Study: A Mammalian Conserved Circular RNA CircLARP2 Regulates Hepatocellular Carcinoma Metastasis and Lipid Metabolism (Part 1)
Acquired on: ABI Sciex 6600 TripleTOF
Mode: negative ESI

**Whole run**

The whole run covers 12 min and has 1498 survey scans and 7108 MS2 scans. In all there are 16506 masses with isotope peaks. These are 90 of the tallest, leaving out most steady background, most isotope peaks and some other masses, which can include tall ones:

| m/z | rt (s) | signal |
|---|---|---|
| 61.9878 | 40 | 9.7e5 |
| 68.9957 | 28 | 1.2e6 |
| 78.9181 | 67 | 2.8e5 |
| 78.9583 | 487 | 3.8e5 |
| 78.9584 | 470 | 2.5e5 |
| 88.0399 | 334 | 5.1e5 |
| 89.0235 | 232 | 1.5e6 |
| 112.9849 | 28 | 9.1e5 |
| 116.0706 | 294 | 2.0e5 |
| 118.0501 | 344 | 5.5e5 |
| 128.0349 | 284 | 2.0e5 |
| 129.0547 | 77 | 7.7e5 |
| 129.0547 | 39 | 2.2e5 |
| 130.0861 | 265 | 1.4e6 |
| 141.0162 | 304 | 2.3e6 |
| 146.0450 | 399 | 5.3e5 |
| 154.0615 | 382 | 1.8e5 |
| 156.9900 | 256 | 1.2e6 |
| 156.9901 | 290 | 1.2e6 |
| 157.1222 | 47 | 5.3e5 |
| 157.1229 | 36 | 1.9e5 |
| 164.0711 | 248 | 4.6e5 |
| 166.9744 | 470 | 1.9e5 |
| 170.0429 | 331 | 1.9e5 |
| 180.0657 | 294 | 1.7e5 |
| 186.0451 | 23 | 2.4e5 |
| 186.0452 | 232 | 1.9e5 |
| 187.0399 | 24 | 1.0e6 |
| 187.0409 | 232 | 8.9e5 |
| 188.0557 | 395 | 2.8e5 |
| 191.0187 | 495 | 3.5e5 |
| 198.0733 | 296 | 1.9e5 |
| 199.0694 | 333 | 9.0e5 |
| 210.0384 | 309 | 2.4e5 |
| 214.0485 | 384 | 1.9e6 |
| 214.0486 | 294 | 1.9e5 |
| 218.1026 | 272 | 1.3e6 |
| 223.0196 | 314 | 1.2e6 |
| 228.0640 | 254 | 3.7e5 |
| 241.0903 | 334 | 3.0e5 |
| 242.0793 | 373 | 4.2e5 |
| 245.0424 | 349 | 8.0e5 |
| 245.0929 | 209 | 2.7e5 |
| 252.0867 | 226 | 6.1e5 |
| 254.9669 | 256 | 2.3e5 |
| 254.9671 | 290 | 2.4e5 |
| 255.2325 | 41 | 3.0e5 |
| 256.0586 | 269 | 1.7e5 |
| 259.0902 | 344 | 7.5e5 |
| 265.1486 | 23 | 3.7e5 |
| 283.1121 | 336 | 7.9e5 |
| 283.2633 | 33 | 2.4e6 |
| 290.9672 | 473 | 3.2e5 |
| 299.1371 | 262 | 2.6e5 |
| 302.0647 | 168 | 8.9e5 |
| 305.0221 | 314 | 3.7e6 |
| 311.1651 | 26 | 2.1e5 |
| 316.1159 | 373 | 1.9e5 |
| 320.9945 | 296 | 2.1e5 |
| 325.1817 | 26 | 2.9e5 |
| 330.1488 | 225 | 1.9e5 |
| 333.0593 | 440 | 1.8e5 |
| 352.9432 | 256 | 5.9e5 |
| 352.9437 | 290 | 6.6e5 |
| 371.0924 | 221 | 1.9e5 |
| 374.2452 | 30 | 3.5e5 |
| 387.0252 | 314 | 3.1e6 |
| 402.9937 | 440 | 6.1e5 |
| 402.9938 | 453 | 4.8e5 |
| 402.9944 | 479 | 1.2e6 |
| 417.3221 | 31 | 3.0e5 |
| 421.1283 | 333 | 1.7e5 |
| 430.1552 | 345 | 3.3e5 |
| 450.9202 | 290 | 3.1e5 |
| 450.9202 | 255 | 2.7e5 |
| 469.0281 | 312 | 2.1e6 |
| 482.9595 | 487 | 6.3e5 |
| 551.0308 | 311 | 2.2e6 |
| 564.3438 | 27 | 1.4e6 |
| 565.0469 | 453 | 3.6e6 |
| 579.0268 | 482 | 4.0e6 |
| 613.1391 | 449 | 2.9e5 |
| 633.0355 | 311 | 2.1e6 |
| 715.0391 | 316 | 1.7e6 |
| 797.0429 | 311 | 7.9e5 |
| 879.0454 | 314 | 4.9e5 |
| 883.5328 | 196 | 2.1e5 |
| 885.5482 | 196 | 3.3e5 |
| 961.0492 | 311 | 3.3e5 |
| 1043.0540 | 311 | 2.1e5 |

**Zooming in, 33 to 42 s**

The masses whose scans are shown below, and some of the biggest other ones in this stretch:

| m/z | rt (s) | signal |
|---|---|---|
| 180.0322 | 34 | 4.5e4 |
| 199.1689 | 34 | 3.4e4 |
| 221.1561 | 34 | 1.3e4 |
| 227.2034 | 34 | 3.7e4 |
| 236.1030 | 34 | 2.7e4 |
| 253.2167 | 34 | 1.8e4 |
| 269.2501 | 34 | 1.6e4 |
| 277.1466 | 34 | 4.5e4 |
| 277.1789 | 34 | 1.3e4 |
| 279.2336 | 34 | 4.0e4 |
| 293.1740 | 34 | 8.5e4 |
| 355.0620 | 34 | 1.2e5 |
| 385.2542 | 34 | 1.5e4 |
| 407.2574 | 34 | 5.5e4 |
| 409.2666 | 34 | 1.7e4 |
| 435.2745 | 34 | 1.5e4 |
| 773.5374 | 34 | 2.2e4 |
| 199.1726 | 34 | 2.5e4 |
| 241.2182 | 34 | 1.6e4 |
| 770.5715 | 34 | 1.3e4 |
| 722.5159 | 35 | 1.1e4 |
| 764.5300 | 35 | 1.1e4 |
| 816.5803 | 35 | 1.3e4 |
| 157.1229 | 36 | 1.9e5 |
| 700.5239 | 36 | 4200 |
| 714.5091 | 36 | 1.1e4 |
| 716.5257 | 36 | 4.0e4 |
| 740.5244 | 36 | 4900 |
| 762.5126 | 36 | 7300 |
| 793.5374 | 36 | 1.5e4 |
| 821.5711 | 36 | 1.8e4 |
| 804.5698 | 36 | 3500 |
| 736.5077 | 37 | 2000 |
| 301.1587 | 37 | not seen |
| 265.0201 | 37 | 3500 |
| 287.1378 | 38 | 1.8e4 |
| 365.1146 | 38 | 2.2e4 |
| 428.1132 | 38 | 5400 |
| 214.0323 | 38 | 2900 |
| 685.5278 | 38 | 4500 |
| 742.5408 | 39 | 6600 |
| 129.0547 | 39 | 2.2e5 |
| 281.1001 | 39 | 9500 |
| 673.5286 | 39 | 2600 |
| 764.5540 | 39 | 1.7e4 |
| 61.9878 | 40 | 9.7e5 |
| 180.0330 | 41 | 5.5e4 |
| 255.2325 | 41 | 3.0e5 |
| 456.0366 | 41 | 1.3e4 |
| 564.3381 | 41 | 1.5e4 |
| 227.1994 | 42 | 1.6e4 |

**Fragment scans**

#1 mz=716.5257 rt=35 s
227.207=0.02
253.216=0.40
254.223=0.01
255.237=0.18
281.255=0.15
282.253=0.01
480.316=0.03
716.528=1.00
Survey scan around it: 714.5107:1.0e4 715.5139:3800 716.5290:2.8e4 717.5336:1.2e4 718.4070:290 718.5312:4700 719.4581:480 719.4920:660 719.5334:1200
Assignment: Likely formula C39H76NO8P ([M-H]-, ion C39H75NO8P-). Likely class: Glycerophospholipids.
Peak assignments: 716.528 C39H75NO8P- precursor | 253.216 C16H29O2-

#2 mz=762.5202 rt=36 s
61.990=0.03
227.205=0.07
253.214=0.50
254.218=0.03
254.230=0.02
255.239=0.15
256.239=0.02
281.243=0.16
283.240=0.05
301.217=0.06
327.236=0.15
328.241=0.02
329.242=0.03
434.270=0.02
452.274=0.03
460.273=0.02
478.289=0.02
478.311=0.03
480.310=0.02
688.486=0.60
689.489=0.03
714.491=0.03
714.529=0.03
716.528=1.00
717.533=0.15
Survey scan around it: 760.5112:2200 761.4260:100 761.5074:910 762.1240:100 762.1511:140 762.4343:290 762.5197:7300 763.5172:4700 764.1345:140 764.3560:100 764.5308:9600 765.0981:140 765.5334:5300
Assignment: Ion formula probably C41H78ClNO7P-. This ion alone may not settle the call.

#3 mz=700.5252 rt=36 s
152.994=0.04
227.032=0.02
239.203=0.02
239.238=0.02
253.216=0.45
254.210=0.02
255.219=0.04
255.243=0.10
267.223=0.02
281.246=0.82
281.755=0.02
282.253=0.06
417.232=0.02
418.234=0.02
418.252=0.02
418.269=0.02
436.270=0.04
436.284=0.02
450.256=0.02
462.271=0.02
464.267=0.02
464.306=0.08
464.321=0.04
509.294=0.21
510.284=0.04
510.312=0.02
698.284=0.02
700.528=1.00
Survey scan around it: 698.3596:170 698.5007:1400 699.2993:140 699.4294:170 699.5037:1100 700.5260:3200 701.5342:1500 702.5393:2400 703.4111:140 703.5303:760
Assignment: The ion is C39H75NO7P-. A better scan would help confirm this.

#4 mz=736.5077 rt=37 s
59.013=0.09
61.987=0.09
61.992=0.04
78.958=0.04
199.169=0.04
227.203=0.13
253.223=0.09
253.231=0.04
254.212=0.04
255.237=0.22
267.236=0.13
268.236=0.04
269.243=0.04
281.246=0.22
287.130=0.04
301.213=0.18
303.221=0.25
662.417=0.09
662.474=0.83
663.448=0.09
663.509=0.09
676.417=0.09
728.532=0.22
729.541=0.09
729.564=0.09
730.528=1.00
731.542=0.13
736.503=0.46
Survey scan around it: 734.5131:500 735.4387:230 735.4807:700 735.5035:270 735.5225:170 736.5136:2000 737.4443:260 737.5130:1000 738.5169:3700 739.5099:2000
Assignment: Ion formula probably C38H75NO10P-. This ion alone may not settle the call.

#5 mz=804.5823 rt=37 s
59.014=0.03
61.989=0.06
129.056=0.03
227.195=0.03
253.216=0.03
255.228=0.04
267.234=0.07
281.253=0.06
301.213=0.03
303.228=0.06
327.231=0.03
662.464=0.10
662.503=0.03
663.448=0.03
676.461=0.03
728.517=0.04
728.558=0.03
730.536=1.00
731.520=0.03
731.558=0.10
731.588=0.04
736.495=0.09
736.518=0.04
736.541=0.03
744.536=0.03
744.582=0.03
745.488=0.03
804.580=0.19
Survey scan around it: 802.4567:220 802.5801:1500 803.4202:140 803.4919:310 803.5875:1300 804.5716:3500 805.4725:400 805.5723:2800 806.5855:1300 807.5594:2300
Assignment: Ion formula probably C43H83NO10P-. Likely class: Glycerophospholipids.
Peak assignments: 804.580 C43H83NO10P- precursor | 736.518 C38H75NO10P- (loss of C5H8) | 731.558 C41H80O8P- (loss of C2H3NO2) | 730.536 C40H77NO8P- (loss of C3H6O2) | 267.234 C17H31O2-

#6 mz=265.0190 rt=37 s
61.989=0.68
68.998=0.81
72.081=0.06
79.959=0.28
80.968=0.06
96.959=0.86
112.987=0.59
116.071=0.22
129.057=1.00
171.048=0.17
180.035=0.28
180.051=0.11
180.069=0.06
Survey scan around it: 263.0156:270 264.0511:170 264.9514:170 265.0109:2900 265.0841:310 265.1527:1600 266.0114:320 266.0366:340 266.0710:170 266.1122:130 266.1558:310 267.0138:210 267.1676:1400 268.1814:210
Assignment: No confident match or formula.

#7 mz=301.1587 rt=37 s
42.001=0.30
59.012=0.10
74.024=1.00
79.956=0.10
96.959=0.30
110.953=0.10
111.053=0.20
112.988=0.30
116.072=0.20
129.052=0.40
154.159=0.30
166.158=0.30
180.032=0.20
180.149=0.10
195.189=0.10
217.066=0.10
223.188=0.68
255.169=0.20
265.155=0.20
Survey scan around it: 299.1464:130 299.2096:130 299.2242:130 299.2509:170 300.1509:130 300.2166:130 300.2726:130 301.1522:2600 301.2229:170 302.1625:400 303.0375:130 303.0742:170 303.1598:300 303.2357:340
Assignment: Low-mass fragments fit 154.159 C10H20N-, 116.072 C5H10NO2-, 74.024 C2H4NO2-. Often a marker: 74.024 (glycinate); isomers are possible.

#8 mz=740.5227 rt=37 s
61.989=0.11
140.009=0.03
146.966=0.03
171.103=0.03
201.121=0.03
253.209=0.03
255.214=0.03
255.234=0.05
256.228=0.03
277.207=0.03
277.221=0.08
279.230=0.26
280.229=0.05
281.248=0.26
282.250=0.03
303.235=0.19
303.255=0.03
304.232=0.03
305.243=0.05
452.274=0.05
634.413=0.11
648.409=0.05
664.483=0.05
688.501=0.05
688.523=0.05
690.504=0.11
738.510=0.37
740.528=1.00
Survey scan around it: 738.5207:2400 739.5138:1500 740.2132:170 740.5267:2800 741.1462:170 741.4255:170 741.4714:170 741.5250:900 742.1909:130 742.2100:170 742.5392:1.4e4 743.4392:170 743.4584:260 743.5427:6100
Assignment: Ion formula probably C41H75NO8P-.

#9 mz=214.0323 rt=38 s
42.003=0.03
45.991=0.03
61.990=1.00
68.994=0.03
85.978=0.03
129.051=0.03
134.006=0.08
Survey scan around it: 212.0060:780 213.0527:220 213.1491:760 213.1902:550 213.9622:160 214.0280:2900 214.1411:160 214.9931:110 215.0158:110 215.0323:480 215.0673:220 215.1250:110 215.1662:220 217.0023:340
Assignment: Candidate ion formulas, none certain: C6H7F3NO4-, score 0.16.

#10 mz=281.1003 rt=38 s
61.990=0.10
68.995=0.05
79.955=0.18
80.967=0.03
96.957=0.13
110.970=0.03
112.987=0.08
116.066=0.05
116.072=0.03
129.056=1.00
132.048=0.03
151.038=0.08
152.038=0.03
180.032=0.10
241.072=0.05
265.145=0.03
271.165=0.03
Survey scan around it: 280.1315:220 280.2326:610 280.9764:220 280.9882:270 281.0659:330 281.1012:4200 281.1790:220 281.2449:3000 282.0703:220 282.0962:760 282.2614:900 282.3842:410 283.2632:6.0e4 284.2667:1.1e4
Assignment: No confident match or formula. The spectrum may be mixed.

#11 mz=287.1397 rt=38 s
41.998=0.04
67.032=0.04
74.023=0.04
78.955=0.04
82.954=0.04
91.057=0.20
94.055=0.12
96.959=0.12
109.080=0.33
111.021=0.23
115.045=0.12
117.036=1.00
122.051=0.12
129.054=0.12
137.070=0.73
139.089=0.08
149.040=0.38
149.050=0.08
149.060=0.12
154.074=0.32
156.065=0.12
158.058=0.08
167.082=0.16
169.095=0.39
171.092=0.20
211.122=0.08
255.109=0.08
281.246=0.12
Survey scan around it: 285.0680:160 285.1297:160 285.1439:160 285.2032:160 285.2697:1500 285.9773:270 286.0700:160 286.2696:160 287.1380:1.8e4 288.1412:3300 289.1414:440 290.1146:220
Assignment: Ion formula probably C16H19N2O3-.
Peak assignments: 171.092 C11H11N2- | 167.082 C8H11N2O2- | 149.060 C9H9O2- | 139.089 C7H11N2O- | 117.036 C8H5O- | 111.021 C4H3N2O2- | 41.998 CNO-

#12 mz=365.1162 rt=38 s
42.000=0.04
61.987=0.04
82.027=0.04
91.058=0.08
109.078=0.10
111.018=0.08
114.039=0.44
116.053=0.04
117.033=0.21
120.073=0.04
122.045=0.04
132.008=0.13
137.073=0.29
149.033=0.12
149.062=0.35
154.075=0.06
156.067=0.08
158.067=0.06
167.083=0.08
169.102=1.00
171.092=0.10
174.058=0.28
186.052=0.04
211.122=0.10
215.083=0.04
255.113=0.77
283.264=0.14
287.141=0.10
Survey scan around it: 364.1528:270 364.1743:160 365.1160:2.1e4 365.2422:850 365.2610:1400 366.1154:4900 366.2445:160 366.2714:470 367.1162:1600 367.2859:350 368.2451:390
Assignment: Candidate ion formulas, none certain: C17H21N2O5S-, score 0.09. Low-mass fragments fit 109.078 C6H9N2-.

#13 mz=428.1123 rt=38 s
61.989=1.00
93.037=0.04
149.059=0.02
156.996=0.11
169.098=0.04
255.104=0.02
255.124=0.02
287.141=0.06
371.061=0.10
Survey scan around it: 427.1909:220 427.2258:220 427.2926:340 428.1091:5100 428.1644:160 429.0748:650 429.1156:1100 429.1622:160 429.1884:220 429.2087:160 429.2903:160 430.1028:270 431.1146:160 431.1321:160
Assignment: Candidate ion formulas, none certain: C17H22N3O8S-, score 0.37.

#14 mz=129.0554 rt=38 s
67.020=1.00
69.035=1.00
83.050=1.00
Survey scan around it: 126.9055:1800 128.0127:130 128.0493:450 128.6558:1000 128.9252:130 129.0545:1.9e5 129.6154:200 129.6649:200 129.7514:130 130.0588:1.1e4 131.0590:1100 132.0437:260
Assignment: The ion is C6H9O3-.
Peak assignments: 83.050 C5H7O- (loss of CH2O2) | 69.035 C4H5O- (loss of C2H4O2) | 67.020 C4H3O- (loss of C2H6O2)

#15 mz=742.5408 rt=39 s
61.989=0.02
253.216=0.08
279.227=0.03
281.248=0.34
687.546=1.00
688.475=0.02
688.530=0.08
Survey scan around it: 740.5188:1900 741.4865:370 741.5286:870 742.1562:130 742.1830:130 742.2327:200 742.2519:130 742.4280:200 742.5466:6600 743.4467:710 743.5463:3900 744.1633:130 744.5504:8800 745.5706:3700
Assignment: Lipid: PE 18:1_18:1 (C41H78NO8P, [M-H]-).
Peak assignments: 688.530 C38H75NO7P- (loss of C3H2O) | 281.248 C18H33O2- | 253.216 C16H29O2-

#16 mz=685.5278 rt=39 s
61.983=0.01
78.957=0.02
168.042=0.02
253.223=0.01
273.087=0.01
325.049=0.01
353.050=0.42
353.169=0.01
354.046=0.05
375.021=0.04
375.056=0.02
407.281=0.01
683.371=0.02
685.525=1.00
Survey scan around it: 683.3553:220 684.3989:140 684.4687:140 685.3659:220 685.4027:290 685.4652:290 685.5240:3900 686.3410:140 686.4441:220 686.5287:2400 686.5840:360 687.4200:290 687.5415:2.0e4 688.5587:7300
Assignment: Ion formula probably C38H74N2O6P-. A better scan would help confirm this.

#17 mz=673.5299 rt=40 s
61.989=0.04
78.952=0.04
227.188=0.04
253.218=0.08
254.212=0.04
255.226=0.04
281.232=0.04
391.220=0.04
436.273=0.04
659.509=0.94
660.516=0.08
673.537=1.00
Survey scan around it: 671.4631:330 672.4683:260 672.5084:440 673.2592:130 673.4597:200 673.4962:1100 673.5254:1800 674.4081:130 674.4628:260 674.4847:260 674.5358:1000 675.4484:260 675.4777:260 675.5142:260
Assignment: Candidate ion formulas, none certain: C37H74N2O6P-, score 0.43.

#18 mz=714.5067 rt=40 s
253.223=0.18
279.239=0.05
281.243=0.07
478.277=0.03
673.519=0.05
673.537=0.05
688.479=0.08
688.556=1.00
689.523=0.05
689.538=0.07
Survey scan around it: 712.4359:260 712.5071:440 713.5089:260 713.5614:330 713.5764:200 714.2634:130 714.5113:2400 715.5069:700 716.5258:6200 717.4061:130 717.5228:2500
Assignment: Ion formula probably C39H73NO8P-. Much of the strong signal is not assigned to this ion.

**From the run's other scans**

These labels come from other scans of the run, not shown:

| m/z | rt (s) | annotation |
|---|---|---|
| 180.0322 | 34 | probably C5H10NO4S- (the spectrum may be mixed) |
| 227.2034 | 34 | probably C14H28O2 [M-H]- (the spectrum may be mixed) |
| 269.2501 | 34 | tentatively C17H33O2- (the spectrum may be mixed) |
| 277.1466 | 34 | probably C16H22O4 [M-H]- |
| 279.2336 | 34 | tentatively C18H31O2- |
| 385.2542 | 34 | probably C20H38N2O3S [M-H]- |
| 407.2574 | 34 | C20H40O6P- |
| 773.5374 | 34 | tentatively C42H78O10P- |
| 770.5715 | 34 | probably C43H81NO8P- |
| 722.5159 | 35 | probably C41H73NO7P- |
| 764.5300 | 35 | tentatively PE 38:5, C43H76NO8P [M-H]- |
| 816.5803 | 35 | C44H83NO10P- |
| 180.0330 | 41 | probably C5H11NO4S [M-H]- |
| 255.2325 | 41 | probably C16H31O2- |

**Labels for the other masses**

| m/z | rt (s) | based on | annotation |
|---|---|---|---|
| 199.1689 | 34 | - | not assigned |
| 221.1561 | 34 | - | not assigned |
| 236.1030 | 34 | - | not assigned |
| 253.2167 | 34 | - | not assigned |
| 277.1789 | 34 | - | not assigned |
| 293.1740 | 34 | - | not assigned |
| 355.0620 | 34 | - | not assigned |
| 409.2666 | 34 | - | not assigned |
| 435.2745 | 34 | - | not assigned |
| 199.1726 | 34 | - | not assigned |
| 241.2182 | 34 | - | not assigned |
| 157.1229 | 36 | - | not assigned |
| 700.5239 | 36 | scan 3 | probably C39H75NO7P- |
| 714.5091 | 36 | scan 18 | tentatively C39H73NO8P- (the spectrum may be mixed) |
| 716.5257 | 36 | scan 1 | probably C39H76NO8P [M-H]- |
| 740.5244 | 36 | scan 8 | tentatively C41H75NO8P- |
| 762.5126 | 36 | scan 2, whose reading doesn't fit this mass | not assigned |
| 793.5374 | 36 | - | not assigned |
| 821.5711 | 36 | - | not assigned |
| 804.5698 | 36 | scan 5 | tentatively C43H83NO10P- |
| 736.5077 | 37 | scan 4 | tentatively C38H75NO10P- |
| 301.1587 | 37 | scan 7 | not assigned |
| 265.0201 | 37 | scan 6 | not assigned |
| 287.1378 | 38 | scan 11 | tentatively C16H19N2O3- |
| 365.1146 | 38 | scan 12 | not assigned |
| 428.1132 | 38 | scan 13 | not assigned |
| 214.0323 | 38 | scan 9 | not assigned |
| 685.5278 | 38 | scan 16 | tentatively C38H74N2O6P- |
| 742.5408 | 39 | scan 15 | PE 18:1_18:1, C41H78NO8P [M-H]- |
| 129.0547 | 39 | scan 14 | C6H9O3- |
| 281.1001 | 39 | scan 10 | not assigned |
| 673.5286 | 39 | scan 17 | not assigned |
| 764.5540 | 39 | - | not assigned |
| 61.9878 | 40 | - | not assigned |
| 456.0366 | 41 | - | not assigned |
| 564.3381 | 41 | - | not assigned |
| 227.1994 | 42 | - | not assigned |